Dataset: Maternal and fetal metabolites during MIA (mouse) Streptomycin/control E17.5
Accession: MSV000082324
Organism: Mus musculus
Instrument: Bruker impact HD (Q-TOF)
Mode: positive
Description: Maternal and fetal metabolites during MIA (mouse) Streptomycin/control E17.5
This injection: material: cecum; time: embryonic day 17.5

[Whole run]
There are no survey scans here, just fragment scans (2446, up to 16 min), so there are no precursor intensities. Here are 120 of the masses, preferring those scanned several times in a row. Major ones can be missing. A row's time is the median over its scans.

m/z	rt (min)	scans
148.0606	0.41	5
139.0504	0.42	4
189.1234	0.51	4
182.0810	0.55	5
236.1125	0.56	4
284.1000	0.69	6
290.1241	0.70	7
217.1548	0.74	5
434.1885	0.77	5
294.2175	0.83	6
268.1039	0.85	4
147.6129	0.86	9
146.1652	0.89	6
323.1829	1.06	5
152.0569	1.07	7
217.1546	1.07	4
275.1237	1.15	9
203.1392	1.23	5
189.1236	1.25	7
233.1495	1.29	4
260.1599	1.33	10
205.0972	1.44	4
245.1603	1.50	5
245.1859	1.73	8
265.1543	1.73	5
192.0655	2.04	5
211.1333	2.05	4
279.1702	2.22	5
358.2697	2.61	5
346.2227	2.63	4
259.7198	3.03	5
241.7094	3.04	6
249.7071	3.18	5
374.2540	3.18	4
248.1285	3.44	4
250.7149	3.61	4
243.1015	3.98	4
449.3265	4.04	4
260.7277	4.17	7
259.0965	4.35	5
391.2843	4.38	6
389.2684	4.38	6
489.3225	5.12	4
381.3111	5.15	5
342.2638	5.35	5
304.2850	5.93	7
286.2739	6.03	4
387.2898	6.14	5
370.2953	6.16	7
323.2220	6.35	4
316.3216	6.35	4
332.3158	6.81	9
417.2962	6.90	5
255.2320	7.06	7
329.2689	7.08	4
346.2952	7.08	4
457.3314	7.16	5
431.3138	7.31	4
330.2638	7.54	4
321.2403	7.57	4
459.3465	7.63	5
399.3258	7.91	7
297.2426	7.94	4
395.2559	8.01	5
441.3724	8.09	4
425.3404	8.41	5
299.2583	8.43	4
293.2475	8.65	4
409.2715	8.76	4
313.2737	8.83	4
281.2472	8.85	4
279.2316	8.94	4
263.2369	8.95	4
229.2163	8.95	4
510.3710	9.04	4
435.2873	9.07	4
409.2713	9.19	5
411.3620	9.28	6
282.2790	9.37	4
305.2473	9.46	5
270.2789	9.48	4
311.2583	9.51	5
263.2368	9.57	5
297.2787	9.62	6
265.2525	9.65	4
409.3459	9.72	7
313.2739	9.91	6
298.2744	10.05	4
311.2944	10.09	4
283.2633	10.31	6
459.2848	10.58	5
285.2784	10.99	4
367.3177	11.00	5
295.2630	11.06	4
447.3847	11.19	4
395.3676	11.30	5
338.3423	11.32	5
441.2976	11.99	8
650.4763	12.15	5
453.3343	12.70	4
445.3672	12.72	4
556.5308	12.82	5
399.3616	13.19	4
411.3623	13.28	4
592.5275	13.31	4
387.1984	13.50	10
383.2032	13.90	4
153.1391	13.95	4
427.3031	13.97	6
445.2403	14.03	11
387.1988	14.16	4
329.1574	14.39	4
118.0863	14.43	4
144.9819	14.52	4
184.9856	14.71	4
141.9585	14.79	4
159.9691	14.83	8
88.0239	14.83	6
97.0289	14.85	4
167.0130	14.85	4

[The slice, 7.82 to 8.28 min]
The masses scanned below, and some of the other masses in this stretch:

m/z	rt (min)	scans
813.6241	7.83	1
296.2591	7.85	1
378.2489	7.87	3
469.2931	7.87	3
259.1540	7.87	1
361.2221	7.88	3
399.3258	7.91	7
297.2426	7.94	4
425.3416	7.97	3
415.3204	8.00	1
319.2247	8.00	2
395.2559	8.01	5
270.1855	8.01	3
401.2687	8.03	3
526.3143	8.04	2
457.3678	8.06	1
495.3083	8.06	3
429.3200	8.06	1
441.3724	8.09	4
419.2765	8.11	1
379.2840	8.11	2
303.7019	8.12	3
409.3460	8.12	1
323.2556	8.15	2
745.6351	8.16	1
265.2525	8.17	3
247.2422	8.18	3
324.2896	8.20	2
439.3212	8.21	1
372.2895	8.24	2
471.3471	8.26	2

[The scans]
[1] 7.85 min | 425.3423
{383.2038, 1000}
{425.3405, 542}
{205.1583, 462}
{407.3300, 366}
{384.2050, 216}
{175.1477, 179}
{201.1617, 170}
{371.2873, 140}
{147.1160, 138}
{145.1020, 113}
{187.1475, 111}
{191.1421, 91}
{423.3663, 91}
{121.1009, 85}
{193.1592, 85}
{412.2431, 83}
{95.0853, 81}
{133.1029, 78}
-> The ion is C29H45O2+. This scan alone may not settle the call.

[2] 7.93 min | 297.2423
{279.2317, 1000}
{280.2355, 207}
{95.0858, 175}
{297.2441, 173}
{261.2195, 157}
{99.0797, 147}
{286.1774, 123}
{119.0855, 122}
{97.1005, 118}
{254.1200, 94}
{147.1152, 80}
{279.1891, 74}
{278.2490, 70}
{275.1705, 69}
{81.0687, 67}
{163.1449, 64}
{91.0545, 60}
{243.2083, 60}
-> The ion is C18H33O3+. Estimated probability 1.00.
Assigned peaks:
- 91.0545 C7H7+
- 95.0858 C7H11+
- 97.1005 C7H13+
- 99.0797 C6H11O+
- 119.0855 C9H11+
- 279.2317 C18H31O2+ loss of H2O
- 297.2441 precursor

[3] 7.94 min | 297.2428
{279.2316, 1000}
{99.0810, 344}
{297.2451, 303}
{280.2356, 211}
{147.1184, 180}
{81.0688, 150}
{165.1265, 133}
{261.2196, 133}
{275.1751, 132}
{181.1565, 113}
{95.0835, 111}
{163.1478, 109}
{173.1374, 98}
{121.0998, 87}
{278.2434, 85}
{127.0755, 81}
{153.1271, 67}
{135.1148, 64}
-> The ion is C18H33O3+. This scan alone may not settle the call. Estimated probability 0.98.
Assigned peaks:
- 99.0810 C6H11O+
- 127.0755 C7H11O2+
- 153.1271 C10H17O+
- 163.1478 C12H19+
- 165.1265 C11H17O+
- 279.2316 C18H31O2+ loss of H2O
- 297.2451 precursor

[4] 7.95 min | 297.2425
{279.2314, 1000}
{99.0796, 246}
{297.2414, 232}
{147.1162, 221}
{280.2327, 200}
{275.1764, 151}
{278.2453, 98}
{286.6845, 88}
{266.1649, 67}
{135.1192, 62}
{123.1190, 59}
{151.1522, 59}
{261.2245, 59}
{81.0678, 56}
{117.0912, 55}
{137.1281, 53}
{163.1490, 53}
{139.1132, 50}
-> The ion is C18H33O3+. This scan alone may not settle the call. Estimated probability 0.98.
Assigned peaks:
- 99.0796 C6H11O+
- 117.0912 C6H13O2+
- 147.1162 C11H15+
- 163.1490 C12H19+
- 279.2314 C18H31O2+ loss of H2O
- 297.2414 precursor

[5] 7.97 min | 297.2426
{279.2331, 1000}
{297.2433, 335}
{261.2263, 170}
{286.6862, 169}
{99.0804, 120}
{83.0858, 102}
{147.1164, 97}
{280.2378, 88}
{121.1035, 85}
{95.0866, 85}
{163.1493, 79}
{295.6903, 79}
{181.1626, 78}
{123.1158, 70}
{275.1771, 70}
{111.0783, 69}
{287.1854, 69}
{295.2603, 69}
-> The ion is C18H33O3+.

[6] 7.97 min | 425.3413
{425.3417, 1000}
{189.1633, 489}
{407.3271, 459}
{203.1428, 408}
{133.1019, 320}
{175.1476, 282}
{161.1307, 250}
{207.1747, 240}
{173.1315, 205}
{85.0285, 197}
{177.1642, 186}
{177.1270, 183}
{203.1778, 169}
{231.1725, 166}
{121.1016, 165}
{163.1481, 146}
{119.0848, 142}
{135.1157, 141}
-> C29H45O2+; most likely C29H44O2 as [M+H]+. No structure assigned. Estimated probability 0.77.
Assigned peaks:
- 85.0285 C4H5O2+
- 119.0848 C9H11+
- 121.1016 C9H13+
- 133.1019 C10H13+
- 163.1481 C12H19+
- 175.1476 C13H19+
- 177.1270 C12H17O+
- 177.1642 C13H21+
- 189.1633 C14H21+
- 203.1428 C14H19O+
- 207.1747 C14H23O+
- 425.3417 precursor

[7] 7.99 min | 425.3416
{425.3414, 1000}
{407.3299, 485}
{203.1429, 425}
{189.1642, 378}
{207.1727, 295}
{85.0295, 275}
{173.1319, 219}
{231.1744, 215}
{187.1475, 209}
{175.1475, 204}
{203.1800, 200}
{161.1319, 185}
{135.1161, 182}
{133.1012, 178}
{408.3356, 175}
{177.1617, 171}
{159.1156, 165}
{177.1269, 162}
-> C29H45O2+; most likely C29H44O2 as [M+H]+. No structure assigned. Estimated probability 0.77.
Assigned peaks:
- 133.1012 C10H13+
- 135.1161 C10H15+
- 161.1319 C12H17+
- 173.1319 C13H17+
- 175.1475 C13H19+
- 177.1269 C12H17O+
- 187.1475 C14H19+
- 189.1642 C14H21+
- 203.1429 C14H19O+
- 203.1800 C15H23+
- 231.1744 C16H23O+
- 407.3299 C29H43O+ loss of H2O
- 425.3414 precursor

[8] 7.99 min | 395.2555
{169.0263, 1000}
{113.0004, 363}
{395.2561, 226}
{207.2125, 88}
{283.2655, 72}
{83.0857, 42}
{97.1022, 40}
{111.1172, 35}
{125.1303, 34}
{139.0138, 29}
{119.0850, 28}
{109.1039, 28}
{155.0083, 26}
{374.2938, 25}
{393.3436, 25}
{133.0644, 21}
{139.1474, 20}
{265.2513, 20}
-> Ranked ion formulas (unconfirmed): C19H40O6P+, score 0.54. Top candidate: [M+H]+ of C19H39O6P. Assuming C19H40O6P+: fragment formulas: 169.0263 C4H10O5P+, 113.0004 CH6O4P+, 97.1022 C7H13+, 83.0857 C6H11+. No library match.

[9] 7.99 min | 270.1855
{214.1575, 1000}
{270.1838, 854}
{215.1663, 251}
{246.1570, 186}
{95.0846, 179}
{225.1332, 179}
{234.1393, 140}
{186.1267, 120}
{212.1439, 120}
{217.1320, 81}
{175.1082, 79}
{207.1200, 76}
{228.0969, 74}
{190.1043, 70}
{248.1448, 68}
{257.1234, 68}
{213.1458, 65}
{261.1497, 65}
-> Best ion formula, uncertain: C18H24NO+.

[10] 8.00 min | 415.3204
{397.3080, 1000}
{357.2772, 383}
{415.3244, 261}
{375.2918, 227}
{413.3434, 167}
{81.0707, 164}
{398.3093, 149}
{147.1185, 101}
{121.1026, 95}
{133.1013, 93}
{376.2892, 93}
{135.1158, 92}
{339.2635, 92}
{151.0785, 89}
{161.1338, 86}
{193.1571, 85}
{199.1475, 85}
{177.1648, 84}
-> The ion is C27H43O3+.

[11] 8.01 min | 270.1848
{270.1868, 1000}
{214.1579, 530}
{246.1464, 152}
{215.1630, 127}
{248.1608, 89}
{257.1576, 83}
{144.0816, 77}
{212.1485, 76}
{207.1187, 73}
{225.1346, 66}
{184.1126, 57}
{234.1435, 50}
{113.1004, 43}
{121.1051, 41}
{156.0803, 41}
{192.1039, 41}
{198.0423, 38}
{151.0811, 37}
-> Best ion formula, uncertain: C18H24NO+.

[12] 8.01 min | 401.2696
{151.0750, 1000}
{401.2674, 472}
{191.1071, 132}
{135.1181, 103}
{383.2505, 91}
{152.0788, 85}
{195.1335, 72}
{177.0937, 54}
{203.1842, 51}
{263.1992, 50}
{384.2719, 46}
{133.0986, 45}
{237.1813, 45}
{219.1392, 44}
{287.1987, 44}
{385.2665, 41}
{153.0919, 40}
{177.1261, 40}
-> C25H37O4+; most likely C25H36O4 as [M+H]+. No structure assigned. Estimated probability 0.75.
Assigned peaks:
- 151.0750 C9H11O2+
- 191.1071 C12H15O2+
- 401.2674 precursor
Candidates for C25H36O4 [M+H]+, with the chance of each:
- 11'-carboxy-gamma-tocotrienol, CC(=CCCC1(C)CCc2cc(O)c(C)c(C)c2O1)CCC=C(C)CCC(=O)O 0.38
- something else 0.62

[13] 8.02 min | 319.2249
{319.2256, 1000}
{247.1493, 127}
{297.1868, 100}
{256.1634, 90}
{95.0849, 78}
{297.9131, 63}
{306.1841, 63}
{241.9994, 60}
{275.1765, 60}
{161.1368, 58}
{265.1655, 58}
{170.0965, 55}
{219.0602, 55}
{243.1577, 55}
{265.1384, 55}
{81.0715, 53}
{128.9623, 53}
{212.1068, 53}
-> The ion is C18H32NaO3+. Another ion of the same compound would help confirm this.

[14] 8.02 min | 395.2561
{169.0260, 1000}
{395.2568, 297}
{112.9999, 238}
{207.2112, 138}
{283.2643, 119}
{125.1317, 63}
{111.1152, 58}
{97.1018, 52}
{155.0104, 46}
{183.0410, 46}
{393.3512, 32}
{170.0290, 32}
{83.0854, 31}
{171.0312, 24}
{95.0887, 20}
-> Ranked ion formulas (unconfirmed): C19H40O6P+, score 0.54. Top candidate: [M+H]+ of C19H39O6P. Assuming C19H40O6P+: fragment formulas: 283.2643 C18H35O2+, 207.2112 C15H27+, 183.0410 C5H12O5P+, 169.0260 C4H10O5P+, 155.0104 C3H8O5P+, 125.1317 C9H17+, 112.9999 CH6O4P+, 97.1018 C7H13+. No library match.

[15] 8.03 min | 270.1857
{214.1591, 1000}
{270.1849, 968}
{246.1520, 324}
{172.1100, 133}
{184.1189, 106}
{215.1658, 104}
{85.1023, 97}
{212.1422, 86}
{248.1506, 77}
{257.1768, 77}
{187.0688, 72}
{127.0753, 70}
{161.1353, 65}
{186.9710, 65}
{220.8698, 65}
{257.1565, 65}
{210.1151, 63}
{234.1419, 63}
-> Best ion formula, uncertain: C18H24NO+. Estimated probability 0.68.
Assigned peaks:
- 214.1591 C15H20N+ loss of C3H4O
- 270.1849 precursor

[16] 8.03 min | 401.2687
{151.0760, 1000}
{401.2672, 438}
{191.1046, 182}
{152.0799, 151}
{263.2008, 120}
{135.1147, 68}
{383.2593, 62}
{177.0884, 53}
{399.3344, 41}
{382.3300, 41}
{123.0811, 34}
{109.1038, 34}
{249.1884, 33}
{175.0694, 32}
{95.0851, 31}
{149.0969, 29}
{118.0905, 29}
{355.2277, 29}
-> C25H37O4+; most likely C25H36O4 as [M+H]+. No structure assigned. Estimated probability 0.96.
Assigned peaks:
- 151.0760 C9H11O2+
- 263.2008 C17H27O2+
- 383.2593 C25H35O3+ loss of H2O
- 401.2672 precursor
Candidates for C25H36O4 [M+H]+, with the chance of each:
- 11'-carboxy-gamma-tocotrienol, CC(=CCCC1(C)CCc2cc(O)c(C)c(C)c2O1)CCC=C(C)CCC(=O)O 0.38
- something else 0.62

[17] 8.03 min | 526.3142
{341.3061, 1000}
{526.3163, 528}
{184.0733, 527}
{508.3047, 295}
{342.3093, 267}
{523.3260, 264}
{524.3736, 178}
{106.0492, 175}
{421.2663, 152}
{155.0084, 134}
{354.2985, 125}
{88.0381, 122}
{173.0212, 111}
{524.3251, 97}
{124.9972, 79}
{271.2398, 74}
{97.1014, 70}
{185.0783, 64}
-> A weak lead: LPS 18:0, C24H48NO9P, [M+H]+. This scan alone may not settle the call. Estimated probability 0.69.
Assigned peaks:
- 97.1014 C7H13+
- 106.0492 C3H8NO3+
- 173.0212 C3H10O6P+
- 184.0733 C5H15NO4P+
- 341.3061 C21H41O3+
- 508.3047 C24H47NO8P+ loss of H2O
- 526.3163 precursor

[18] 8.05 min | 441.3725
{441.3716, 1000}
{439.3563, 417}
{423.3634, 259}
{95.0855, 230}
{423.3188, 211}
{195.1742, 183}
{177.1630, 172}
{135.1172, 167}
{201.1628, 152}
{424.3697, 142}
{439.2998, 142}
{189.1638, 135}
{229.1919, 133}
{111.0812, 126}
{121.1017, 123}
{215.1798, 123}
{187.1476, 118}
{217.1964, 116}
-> The ion is C30H49O2+.

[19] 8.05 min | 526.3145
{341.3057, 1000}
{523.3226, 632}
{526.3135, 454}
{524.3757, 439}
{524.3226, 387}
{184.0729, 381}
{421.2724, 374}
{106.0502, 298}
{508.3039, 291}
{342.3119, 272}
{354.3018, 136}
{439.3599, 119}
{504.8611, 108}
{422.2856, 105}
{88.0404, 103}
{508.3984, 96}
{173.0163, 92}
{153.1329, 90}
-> Probably LPS 18:0, C24H48NO9P, as [M+H]+. Estimated probability 0.75.
Assigned peaks:
- 106.0502 C3H8NO3+
- 184.0729 C5H15NO4P+
- 341.3057 C21H41O3+
- 354.3018 C21H40NO3+
- 421.2724 C21H42O6P+
- 508.3039 C24H47NO8P+ loss of H2O
- 526.3135 precursor

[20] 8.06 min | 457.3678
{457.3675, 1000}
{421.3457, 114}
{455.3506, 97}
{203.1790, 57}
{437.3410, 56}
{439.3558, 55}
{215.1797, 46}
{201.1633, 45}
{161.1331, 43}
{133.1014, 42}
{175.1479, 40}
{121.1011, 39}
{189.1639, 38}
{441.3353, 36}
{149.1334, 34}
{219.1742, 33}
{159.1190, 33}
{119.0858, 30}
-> The ion is C30H49O3+. Estimated probability 1.00.
Assigned peaks:
- 119.0858 C9H11+
- 121.1011 C9H13+
- 133.1014 C10H13+
- 149.1334 C11H17+
- 161.1331 C12H17+
- 175.1479 C13H19+
- 189.1639 C14H21+
- 201.1633 C15H21+
- 203.1790 C15H23+
- 215.1797 C16H23+
- 219.1742 C15H23O+
- 421.3457 C30H45O+ loss of 2 H2O
- 439.3558 C30H47O2+ loss of H2O
- 441.3353 C29H45O3+ loss of CH4
- 457.3675 precursor

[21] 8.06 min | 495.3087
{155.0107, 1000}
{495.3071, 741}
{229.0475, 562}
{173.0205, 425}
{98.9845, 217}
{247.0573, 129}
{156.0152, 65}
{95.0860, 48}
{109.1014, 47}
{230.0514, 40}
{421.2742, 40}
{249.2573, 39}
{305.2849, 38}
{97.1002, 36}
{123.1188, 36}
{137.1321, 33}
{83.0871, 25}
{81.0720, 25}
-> Probably LPG O-18:2, C24H47O8P, as [M+H]+. Estimated probability 0.75.
Assigned peaks:
- 95.0860 C7H11+
- 98.9845 H4O4P+
- 109.1014 C8H13+
- 155.0107 C3H8O5P+
- 173.0205 C3H10O6P+
- 229.0475 C6H14O7P+
- 247.0573 C6H16O8P+
- 495.3071 precursor

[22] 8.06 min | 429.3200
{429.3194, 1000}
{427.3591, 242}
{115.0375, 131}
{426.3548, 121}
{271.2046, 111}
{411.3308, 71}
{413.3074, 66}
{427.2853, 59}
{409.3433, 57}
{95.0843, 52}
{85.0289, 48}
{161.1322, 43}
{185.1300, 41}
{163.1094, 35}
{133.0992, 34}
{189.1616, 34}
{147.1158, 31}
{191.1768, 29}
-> By mass alone: 161.1322 C12H17+, 85.0289 C4H5O2+. No formula scored well. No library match.

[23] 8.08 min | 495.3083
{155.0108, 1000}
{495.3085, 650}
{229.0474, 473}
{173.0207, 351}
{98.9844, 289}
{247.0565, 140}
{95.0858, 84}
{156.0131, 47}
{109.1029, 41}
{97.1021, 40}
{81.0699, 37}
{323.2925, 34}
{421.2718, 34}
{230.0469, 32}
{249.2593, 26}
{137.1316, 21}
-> C24H48O8P+; most likely C24H47O8P as [M+H]+. No structure assigned. Estimated probability 0.96.
Assigned peaks:
- 95.0858 C7H11+
- 97.1021 C7H13+
- 98.9844 H4O4P+
- 155.0108 C3H8O5P+
- 173.0207 C3H10O6P+
- 229.0474 C6H14O7P+
- 495.3085 precursor

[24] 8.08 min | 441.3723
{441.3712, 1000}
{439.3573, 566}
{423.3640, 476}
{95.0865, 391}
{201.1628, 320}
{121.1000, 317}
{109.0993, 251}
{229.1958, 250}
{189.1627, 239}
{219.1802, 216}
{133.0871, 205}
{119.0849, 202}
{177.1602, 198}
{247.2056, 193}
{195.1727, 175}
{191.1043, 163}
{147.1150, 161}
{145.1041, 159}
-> The ion is C30H49O2+.

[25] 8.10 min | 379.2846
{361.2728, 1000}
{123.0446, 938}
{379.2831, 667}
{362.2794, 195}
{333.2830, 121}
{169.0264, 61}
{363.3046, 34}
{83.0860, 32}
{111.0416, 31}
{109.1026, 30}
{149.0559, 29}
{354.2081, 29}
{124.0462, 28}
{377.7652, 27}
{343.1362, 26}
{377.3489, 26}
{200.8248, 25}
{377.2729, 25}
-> Ranked ion formulas (unconfirmed): C23H39O4+, score 0.97. Assuming C23H39O4+: fragments: 361.2728 C23H37O3+, 123.0446 C7H7O2+. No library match.

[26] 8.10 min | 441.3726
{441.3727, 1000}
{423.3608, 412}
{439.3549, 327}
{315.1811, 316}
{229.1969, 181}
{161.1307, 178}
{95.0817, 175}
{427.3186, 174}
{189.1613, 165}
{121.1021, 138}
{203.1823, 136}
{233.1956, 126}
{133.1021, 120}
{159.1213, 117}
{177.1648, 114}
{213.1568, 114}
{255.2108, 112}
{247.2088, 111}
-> The ion is C30H49O2+.

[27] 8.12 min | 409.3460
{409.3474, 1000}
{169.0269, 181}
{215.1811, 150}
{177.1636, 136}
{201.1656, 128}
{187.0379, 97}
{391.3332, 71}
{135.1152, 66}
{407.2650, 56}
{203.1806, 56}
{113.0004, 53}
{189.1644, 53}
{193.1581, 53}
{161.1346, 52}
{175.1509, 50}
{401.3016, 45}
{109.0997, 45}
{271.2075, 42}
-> Best ion formula, uncertain: C29H45O+.

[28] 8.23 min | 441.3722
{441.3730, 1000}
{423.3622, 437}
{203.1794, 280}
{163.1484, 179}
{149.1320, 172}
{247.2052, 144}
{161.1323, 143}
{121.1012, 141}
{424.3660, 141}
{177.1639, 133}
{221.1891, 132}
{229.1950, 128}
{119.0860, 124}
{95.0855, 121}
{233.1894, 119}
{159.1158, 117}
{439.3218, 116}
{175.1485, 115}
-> The ion is C30H49O2+. Estimated probability 1.00. Class: Prenol lipids.
Assigned peaks:
- 95.0855 C7H11+
- 119.0860 C9H11+
- 121.1012 C9H13+
- 149.1320 C11H17+
- 161.1323 C12H17+
- 163.1484 C12H19+
- 175.1485 C13H19+
- 177.1639 C13H21+
- 203.1794 C15H23+
- 221.1891 C15H25O+
- 229.1950 C17H25+
- 233.1894 C16H25O+
- 247.2052 C17H27O+
- 423.3622 C30H47O+ loss of H2O
- 441.3730 precursor

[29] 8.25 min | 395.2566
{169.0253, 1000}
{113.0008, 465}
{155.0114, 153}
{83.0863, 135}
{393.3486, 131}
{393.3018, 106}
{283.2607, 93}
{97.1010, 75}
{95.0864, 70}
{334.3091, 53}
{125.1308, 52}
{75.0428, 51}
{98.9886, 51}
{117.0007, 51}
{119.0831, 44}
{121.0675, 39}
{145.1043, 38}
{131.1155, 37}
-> Best ion formula, uncertain: C19H40O6P+. This scan alone may not settle the call. Estimated probability 0.53.
Assigned peaks:
- 83.0863 C6H11+
- 95.0864 C7H11+
- 97.1010 C7H13+
- 113.0008 CH6O4P+
- 155.0114 C3H8O5P+
- 169.0253 C4H10O5P+

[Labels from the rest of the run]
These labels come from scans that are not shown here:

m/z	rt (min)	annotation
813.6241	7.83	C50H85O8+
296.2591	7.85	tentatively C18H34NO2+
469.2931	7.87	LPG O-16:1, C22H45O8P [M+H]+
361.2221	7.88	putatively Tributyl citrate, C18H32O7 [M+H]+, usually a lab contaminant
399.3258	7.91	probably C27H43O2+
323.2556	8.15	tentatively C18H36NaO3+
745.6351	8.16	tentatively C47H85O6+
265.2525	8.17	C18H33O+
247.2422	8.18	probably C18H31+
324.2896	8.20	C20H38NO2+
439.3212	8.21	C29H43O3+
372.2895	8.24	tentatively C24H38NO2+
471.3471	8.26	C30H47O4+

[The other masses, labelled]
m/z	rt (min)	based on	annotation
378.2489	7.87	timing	probably [M+NH4]+ of the molecule that gives 361.2221 (putatively Tributyl citrate), usually a lab contaminant
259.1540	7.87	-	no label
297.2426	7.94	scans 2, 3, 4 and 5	C18H33O3+
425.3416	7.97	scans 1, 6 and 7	probably C29H44O2 [M+H]+
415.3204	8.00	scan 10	probably C27H43O3+
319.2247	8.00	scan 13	probably C18H32NaO3+
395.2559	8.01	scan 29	tentatively C19H40O6P+
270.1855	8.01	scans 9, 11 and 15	tentatively C18H24NO+
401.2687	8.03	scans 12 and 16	probably C25H36O4 [M+H]+
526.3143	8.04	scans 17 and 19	likely LPS 18:0, C24H48NO9P [M+H]+
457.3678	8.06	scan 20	C30H49O3+
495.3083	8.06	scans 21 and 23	likely LPG O-18:2, C24H47O8P [M+H]+
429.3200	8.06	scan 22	no label
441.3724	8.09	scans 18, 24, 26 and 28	probably C30H49O2+
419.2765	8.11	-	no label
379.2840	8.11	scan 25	no label
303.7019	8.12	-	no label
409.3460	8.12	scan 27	tentatively C29H45O+

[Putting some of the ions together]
- At 7.88 min, 2 masses probably come from one molecule, putatively Tributyl citrate (C18H32O7), usually a lab contaminant: 361.2221 [M+H]+ and 378.2489 [M+NH4]+.